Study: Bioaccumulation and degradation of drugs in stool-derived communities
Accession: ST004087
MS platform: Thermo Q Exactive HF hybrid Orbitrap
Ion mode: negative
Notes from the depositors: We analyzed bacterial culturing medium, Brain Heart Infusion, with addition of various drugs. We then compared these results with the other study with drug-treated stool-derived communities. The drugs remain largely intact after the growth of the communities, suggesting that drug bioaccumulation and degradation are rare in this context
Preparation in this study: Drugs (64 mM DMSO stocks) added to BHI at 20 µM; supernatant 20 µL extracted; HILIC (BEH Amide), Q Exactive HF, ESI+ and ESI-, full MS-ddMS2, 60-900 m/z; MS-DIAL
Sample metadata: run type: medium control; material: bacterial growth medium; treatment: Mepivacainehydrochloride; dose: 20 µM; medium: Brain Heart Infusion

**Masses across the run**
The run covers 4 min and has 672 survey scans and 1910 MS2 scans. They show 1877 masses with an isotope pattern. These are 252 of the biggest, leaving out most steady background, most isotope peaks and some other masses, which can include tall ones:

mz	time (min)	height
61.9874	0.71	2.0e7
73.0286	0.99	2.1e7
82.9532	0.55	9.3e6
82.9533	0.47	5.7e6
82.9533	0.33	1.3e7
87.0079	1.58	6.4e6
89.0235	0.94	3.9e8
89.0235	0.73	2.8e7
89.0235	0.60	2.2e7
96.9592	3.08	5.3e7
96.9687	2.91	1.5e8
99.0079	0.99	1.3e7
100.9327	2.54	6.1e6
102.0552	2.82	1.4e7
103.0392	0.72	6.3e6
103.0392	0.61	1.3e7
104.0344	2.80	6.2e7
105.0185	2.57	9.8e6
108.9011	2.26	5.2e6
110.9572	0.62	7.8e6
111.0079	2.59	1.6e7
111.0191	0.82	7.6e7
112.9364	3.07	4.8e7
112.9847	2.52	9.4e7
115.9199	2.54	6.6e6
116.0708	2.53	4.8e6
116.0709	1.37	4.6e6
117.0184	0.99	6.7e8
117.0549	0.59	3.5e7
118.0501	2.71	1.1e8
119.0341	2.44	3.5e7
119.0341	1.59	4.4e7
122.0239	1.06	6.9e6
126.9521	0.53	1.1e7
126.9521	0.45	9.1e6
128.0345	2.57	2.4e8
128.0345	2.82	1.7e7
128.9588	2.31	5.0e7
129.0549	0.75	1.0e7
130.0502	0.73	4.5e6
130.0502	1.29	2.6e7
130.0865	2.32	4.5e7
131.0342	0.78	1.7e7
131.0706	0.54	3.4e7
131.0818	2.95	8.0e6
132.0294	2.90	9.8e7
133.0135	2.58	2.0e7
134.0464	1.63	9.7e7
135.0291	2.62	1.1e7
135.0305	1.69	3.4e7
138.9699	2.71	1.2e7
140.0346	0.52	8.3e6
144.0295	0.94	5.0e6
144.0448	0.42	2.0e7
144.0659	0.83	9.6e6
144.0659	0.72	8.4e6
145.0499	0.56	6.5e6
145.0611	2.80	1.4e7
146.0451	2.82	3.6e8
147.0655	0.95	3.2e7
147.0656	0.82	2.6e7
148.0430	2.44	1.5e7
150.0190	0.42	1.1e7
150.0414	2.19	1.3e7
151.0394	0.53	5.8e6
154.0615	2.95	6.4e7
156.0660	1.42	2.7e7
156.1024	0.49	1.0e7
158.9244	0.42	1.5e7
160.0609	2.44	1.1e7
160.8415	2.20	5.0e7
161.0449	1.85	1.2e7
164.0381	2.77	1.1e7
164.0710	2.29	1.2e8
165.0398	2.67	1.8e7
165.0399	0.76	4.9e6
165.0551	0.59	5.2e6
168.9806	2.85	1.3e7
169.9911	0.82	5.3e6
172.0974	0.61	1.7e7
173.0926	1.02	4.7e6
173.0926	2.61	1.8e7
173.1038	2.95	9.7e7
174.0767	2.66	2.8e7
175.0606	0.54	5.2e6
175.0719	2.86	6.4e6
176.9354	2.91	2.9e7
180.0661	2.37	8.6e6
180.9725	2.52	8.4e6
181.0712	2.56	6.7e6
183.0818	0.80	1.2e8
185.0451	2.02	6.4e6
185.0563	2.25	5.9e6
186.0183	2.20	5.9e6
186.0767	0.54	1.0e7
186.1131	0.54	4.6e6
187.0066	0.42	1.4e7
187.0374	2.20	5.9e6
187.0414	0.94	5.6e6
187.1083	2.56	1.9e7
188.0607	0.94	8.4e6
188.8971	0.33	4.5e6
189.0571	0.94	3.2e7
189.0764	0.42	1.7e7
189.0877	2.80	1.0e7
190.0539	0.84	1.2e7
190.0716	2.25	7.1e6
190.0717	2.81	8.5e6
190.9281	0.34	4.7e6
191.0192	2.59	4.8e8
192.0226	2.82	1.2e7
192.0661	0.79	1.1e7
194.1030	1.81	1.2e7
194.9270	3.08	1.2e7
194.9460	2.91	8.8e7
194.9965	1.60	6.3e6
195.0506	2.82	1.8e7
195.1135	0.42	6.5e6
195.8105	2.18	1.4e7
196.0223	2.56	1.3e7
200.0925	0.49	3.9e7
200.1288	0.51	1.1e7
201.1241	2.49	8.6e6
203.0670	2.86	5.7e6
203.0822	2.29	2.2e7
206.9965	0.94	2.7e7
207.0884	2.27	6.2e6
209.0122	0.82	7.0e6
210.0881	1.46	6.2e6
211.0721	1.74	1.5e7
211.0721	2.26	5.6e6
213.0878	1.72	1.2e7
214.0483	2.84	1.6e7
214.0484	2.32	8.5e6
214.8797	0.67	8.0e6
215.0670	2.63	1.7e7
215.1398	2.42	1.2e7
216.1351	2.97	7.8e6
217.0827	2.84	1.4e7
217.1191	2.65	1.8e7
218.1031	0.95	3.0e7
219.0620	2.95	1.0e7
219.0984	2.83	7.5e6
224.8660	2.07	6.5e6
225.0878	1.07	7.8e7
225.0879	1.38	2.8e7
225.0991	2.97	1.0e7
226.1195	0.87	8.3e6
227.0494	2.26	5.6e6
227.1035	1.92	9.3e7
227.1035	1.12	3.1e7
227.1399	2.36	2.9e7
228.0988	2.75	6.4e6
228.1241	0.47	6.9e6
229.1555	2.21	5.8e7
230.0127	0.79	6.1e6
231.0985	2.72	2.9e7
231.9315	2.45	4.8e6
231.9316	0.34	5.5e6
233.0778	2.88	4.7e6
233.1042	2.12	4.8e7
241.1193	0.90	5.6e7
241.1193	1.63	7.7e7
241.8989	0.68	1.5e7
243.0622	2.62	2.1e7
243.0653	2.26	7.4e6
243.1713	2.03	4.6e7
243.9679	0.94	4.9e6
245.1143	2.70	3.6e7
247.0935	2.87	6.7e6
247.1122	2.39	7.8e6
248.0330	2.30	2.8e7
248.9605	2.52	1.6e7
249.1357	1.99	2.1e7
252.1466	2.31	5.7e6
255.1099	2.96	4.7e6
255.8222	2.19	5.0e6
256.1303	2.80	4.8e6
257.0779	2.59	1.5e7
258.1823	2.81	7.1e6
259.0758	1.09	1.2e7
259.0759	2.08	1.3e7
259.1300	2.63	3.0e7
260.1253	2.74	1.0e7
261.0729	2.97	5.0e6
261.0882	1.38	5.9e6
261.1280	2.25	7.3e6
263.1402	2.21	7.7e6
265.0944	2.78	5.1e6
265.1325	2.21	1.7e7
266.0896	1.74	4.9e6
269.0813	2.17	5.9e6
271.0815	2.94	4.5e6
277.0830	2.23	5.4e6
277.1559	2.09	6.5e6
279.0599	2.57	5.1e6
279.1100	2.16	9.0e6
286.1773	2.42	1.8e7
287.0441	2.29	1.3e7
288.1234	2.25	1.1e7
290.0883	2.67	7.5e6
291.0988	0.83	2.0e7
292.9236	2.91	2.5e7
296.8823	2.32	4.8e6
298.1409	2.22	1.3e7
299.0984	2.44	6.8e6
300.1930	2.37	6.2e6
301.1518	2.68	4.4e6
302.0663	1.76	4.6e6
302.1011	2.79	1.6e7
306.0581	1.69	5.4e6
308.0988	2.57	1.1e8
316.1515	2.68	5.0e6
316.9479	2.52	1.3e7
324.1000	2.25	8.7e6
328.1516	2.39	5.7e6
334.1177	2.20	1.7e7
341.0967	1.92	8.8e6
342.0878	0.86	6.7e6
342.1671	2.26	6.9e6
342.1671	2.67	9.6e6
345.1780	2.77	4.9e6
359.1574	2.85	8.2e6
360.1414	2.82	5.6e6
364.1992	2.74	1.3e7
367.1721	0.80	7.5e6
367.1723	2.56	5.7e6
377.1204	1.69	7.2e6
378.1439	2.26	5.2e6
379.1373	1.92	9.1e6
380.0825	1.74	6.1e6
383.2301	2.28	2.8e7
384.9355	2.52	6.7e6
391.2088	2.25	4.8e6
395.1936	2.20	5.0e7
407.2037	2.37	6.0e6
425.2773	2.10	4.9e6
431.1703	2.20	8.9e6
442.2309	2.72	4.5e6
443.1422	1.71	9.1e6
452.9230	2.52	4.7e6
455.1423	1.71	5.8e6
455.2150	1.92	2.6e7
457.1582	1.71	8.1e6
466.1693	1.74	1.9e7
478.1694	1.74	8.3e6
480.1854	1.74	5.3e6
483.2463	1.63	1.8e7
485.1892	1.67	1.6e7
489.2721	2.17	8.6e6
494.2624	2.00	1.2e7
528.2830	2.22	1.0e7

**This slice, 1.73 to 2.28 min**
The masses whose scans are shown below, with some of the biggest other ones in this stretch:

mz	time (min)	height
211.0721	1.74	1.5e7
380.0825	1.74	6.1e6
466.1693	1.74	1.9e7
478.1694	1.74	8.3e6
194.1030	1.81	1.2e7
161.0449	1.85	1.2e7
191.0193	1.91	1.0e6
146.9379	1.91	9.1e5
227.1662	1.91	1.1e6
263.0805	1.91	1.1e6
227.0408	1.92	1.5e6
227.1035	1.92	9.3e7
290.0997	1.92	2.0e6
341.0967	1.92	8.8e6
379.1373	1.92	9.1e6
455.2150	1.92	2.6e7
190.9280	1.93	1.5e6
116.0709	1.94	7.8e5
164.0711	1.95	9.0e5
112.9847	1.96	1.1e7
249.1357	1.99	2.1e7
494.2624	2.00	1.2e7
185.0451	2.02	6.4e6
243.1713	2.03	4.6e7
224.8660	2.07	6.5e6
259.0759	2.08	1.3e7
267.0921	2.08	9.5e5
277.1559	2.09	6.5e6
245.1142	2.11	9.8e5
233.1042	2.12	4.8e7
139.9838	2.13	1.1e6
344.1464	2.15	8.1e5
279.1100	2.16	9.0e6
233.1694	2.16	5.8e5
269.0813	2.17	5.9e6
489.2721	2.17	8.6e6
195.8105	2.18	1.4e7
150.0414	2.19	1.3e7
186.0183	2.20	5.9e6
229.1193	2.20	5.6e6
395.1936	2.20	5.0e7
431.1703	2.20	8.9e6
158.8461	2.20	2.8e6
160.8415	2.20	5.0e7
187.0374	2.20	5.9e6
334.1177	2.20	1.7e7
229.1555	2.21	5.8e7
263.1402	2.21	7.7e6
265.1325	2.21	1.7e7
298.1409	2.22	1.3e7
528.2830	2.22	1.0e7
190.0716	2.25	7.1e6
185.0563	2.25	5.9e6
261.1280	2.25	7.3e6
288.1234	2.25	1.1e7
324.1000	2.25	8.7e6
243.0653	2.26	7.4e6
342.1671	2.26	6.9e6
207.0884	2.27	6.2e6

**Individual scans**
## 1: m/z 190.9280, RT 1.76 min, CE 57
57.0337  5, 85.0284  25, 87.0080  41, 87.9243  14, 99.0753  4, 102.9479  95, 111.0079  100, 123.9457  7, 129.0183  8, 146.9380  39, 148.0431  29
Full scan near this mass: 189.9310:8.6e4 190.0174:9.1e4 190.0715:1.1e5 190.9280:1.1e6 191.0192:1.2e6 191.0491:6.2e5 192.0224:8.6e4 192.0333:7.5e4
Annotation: Reads as inorganic or metal-containing ion. The spectrum may be mixed.

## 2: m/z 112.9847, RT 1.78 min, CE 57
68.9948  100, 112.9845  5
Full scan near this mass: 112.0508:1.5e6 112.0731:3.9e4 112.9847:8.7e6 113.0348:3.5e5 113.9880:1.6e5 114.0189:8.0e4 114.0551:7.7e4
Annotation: [M-H]- of C2HF3O2, probably Trifluoroacetic acid, O=C(O)C(F)(F)F. This scan alone may not settle the call.
Assigned peaks: 112.9845: C2F3O2- precursor | 68.9948: CF3- loss of CO2
Candidates for C2HF3O2 [M-H]-, with the chance of each: Trifluoroacetic acid, O=C(O)C(F)(F)F: 0.77 | not listed: 0.23

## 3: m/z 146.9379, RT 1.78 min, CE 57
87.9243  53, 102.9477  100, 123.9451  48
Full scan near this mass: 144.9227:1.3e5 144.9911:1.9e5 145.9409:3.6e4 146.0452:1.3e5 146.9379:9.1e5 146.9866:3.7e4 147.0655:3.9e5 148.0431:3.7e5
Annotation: Probably not a sample metabolite as such: iron adduct ion, FeC2H3O4-.

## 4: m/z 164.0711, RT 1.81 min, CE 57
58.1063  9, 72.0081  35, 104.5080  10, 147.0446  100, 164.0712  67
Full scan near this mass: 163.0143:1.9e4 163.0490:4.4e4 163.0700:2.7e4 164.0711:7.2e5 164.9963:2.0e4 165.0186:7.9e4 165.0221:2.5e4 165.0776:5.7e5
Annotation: [M-H]- of C9H11NO2: Phenylalanine, NC(Cc1ccccc1)C(=O)O.
Assigned peaks: 164.0712: C9H10NO2- precursor | 147.0446: C9H7O2- loss of NH3 | 72.0081: C2H2NO2- loss of C7H8
Candidates for C9H11NO2 [M-H]-, with the chance of each: Phenylalanine, NC(Cc1ccccc1)C(=O)O: 0.97 | not listed: 0.03

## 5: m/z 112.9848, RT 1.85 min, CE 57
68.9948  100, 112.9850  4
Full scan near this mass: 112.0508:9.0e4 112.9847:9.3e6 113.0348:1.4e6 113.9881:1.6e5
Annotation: [M-H]- of C2HF3O2, probably Trifluoroacetic acid, O=C(O)C(F)(F)F. This scan alone may not settle the call.
Assigned peaks: 112.9850: C2F3O2- precursor | 68.9948: CF3- loss of CO2
Candidates for C2HF3O2 [M-H]-, with the chance of each: Trifluoroacetic acid, O=C(O)C(F)(F)F: 0.77 | not listed: 0.23

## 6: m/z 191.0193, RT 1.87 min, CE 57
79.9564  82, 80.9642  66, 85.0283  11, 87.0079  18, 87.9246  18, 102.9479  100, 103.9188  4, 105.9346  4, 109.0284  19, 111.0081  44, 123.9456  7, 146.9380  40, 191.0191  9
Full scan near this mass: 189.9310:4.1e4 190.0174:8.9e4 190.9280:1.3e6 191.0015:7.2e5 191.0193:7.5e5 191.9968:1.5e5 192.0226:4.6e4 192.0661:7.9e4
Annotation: The ion is C6H7O7-. Some main peaks are unassigned, so the spectrum may be mixed. The spectrum may be mixed.

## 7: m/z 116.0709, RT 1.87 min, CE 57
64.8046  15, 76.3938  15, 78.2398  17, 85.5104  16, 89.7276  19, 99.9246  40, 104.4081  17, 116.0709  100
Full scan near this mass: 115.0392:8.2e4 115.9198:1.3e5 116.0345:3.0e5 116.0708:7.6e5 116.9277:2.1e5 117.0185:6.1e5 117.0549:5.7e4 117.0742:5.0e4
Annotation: Ion formula probably C5H10NO2-. This scan alone may not settle the call.

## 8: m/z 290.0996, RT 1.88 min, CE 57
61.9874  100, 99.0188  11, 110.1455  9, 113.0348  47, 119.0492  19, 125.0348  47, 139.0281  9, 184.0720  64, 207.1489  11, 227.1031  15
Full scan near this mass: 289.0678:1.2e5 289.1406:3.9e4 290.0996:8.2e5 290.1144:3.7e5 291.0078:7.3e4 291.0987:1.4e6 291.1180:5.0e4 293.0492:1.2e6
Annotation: Ranked ion formulas (unconfirmed): C10H16N3O7-, score 0.68. If C10H16N3O7-: peaks explained: 184.0720 C7H10N3O3-, 125.0348 C5H5N2O2-, 119.0492 C8H7O-, 113.0348 C4H5N2O2-, 99.0188 C3H3N2O2-. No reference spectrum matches.

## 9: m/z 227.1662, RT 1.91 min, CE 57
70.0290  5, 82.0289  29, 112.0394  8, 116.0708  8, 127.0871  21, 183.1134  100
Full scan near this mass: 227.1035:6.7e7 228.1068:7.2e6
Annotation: No formula scored well. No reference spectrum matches. The spectrum may be mixed.

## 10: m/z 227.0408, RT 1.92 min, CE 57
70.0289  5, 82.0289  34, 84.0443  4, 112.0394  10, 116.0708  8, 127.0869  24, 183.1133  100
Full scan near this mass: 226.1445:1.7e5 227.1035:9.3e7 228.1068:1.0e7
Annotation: Ion formula probably C7H7N4O5-. Another ion of the same compound would help confirm this. The spectrum may be mixed.

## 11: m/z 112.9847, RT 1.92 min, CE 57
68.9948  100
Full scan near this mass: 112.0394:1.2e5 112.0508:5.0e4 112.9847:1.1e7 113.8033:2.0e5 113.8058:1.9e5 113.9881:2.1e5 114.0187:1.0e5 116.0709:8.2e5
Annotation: [M-H]- of C2HF3O2, probably Trifluoroacetic acid, O=C(O)C(F)(F)F.
Assigned peaks: 68.9948: CF3- loss of CO2
Candidates for C2HF3O2 [M-H]-, with the chance of each: Trifluoroacetic acid, O=C(O)C(F)(F)F: 0.77 | not listed: 0.23

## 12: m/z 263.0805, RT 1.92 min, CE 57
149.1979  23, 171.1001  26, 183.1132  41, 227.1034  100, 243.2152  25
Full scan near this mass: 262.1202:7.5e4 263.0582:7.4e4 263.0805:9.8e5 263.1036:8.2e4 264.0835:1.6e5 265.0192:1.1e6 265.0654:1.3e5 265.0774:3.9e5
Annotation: [M+Cl]- of C10H16N2O4; probably Pyroglutamylvaline, CC(C)C(NC(=O)C1CCC(=O)N1)C(=O)O or a near isomer. Another ion of the same compound would help confirm this.
Assigned peaks: 227.1034: C10H15N2O4- loss of HCl | 183.1132: C9H15N2O2- loss of CHClO2 | 171.1001: C9H15O3- loss of CHClN2O

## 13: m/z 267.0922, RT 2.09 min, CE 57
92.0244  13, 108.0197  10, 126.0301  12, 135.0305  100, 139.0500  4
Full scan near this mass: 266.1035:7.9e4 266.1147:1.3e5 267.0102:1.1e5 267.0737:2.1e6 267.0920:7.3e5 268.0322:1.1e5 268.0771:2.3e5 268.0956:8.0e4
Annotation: Ion formula probably C11H15N4O2S-. The spectrum may be mixed.
Assigned peaks: 139.0500: C6H7N2O2- | 135.0305: C5H3N4O- | 126.0301: C4H4N3O2- | 108.0197: C4H2N3O- | 92.0244: C4H2N3-
Candidates for C11H16N4O2S [M-H]-, with the chance of each: CSCCC1NC(=O)C(Cc2cnc[nH]2)NC1=O (in silico): 0.14 | not listed: 0.86

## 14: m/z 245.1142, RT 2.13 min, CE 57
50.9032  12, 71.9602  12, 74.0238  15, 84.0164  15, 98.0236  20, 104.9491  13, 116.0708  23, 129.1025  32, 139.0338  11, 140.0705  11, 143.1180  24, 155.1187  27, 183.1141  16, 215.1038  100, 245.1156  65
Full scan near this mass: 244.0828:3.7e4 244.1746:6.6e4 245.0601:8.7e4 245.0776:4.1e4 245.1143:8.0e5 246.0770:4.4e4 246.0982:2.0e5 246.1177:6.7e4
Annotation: Mass differences fit CH2O to 215.1038, C5H7NO3 to 116.0708. Ranked ion formulas (unconfirmed): C10H17N2O5-, score 0.89. Top candidate: [M-H]- of C10H18N2O5. If C10H17N2O5-: fragment formulas: 215.1038 C9H15N2O4-, 183.1141 C9H15N2O2-, 155.1187 C8H15N2O-, 143.1180 C7H15N2O-, 140.0705 C7H10NO2-, 139.0338 C2H7N2O5-, 129.1025 C6H13N2O-, 116.0708 C5H10NO2-, 98.0236 C4H4NO2-, 74.0238 C2H4NO2-. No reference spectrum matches.

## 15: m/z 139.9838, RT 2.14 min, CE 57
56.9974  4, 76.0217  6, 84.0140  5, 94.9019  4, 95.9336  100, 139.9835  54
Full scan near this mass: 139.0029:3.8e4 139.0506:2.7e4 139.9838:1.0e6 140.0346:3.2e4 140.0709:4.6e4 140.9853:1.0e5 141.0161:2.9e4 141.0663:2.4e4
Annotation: Ion formula probably C2H6NO2S2-.
Assigned peaks: 139.9835: C2H6NO2S2- precursor | 76.0217: C2H6NS- loss of O2S | 56.9974: C2HO2-
Candidates for C2H7NO2S2 [M-H]-, with the chance of each: Thiotaurine, NCCS(=O)(O)=S: 0.48 | not listed: 0.52

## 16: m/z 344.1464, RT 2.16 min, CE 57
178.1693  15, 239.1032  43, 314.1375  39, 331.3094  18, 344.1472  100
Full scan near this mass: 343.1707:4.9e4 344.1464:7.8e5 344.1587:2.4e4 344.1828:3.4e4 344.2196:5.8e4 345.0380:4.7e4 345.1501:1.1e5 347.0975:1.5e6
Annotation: The ion is C14H22N3O7-. Another ion of the same compound would help confirm this.

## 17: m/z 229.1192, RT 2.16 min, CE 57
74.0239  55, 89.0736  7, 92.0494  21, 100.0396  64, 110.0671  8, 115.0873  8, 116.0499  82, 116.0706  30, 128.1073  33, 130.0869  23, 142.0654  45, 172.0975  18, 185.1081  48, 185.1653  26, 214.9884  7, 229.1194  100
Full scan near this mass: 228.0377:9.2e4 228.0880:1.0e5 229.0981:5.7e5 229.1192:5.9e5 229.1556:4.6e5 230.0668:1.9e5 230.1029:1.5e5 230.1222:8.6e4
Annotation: Likely formula C10H18N2O4 ([M-H]-, ion C10H17N2O4-). Likely class: Carboxylic acids and derivatives. The spectrum may be mixed.
Assigned peaks: 229.1194: C10H17N2O4- precursor | 172.0975: C8H14NO3- loss of C2H3NO | 130.0869: C6H12NO2- loss of C4H5NO2 | 128.1073: C7H14NO- | 116.0706: C5H10NO2- | 116.0499: C8H6N- | 115.0873: C5H11N2O- | 100.0396: C4H6NO2- | 92.0494: C6H6N- | 74.0239: C2H4NO2-

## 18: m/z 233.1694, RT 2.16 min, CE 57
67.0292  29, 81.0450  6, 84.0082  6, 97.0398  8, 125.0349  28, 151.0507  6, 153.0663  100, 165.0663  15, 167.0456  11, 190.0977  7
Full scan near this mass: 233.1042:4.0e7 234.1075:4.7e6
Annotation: No formula scored well. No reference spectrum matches. The spectrum may be mixed.

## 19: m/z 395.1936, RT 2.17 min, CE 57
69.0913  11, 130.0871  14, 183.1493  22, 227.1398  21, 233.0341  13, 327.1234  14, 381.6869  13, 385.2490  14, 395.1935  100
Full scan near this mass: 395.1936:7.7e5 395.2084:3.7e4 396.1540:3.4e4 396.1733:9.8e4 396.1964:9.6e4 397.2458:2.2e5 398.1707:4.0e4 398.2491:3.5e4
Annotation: Likely formula C18H28N4O6 ([M-H]-, ion C18H27N4O6-). This scan alone may not settle the call.
Assigned peaks: 395.1935: C18H27N4O6- precursor | 227.1398: C11H19N2O3- | 183.1493: C10H19N2O- | 130.0871: C6H12NO2-
Candidates for C18H28N4O6 [M-H]-, with the chance of each: CCC(C)C(NC(=O)C1CCCN1C(=O)CNC(=O)C1CCC(=O)N1)C(=O)O (in silico): 0.08 | CC(C)CC(NC(=O)C1CCCN1C(=O)CNC(=O)C1CCC(=O)N1)C(=O)O (in silico): 0.07 | not listed: 0.85

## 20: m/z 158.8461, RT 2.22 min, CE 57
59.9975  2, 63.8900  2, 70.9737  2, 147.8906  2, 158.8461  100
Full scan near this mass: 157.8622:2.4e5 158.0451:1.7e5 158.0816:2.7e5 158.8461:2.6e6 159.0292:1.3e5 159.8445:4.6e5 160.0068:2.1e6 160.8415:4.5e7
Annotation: Reads as inorganic or metal-containing ion.

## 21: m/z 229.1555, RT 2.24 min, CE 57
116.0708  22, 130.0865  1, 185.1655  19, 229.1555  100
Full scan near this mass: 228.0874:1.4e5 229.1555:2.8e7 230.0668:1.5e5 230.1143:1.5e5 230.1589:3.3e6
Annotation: Likely formula C11H22N2O3 ([M-H]-, ion C11H21N2O3-).
Assigned peaks: 229.1555: C11H21N2O3- precursor | 185.1655: C10H21N2O- loss of CO2 | 130.0865: C6H12NO2- loss of C5H9NO | 116.0708: C5H10NO2-
Candidates for C11H22N2O3 [M-H]-, with the chance of each: Leucylvaline, CC(C)CC(N)C(=O)NC(C(=O)O)C(C)C: 0.27 | H-Ile-Val-OH, CCC(C)C(N)C(=O)NC(C(=O)O)C(C)C: 0.12 | not listed: 0.61

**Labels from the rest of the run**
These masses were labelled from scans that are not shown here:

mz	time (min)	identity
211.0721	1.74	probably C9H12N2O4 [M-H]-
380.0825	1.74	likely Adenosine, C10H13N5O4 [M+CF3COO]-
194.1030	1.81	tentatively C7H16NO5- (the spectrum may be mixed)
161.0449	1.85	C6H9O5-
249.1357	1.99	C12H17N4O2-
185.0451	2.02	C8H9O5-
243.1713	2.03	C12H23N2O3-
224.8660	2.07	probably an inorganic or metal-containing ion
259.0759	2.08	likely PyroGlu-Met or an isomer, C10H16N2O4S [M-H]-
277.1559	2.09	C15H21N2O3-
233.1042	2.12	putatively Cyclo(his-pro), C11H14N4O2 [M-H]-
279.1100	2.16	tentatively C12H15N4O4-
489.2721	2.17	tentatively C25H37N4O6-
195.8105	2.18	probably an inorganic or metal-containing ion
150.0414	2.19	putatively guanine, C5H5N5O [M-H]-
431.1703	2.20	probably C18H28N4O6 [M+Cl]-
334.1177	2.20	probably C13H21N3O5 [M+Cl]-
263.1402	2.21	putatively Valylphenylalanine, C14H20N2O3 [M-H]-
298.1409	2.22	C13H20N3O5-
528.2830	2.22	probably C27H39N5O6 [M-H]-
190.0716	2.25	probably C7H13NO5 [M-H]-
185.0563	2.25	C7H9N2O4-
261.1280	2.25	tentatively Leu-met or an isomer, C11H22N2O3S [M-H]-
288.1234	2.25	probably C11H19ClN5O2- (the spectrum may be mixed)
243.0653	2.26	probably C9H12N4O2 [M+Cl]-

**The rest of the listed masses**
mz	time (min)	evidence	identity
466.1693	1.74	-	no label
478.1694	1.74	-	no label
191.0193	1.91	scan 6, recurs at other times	probably C6H7O7- (the spectrum may be mixed) (perhaps background, or a peak's tail)
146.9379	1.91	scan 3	probably an iron adduct ion
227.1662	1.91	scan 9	no label
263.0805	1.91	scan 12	likely Pyroglutamylvaline or an isomer, C10H16N2O4 [M+Cl]-
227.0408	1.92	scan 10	tentatively C7H7N4O5- (the spectrum may be mixed)
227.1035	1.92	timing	probably [M-H]- of the molecule that gives 263.0805 (likely Pyroglutamylvaline or an isomer)
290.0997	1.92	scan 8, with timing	probably [M+NO3]- of the molecule that gives 263.0805 (likely Pyroglutamylvaline or an isomer)
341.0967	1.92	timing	probably [M+CF3COO]- of the molecule that gives 263.0805 (likely Pyroglutamylvaline or an isomer)
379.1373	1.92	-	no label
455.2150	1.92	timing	probably [2M-H]- of the molecule that gives 263.0805 (likely Pyroglutamylvaline or an isomer)
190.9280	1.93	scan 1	probably an inorganic or metal-containing ion
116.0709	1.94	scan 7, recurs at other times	tentatively C5H10NO2- (perhaps background, or a peak's tail)
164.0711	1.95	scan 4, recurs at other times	Phenylalanine, C9H11NO2 [M-H]- (perhaps background, or a peak's tail)
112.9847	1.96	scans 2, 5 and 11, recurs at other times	likely Trifluoroacetic acid, C2HF3O2 [M-H]-, usually a lab contaminant (perhaps background, or a peak's tail)
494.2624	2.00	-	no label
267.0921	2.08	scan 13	tentatively C11H15N4O2S- (the spectrum may be mixed)
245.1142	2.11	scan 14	no label
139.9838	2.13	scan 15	tentatively C2H6NO2S2-
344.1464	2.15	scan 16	probably C14H22N3O7-
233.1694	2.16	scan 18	no label
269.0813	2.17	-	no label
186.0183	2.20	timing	probably [M+Cl]- of the molecule that gives 150.0414 (putatively guanine)
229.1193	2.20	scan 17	probably C10H18N2O4 [M-H]- (the spectrum may be mixed)
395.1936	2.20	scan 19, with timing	probably [M-H]- of the molecule that gives 431.1703 (C18H28N4O6)
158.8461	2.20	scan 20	probably an inorganic or metal-containing ion
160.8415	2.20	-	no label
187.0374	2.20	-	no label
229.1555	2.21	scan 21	probably C11H22N2O3 [M-H]-
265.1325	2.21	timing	probably [M+Cl]- of the molecule that gives 229.1555 (C11H22N2O3)
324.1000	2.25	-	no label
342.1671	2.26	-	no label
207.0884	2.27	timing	probably [M-H]- of the molecule that gives 243.0653 (C9H12N4O2)

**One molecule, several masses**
- At 1.91 min, 5 masses probably come from one molecule, likely Pyroglutamylvaline or an isomer (C10H16N2O4): 263.0805 [M+Cl]-, 227.1035 [M-H]-, 290.0997 [M+NO3]-, 341.0967 [M+CF3COO]- and 455.2150 [2M-H]-.
- At 2.19 min, 2 masses probably come from one molecule, putatively guanine (C5H5N5O): 150.0414 [M-H]- and 186.0183 [M+Cl]-.
- At 2.20 min, 2 masses probably come from one molecule, C18H28N4O6: 431.1703 [M+Cl]- and 395.1936 [M-H]-.
- At 2.21 min, 2 masses probably come from one molecule, C11H22N2O3: 229.1555 [M-H]- and 265.1325 [M+Cl]-.
- At 2.26 min, 2 masses probably come from one molecule, C9H12N4O2: 243.0653 [M+Cl]- and 207.0884 [M-H]-.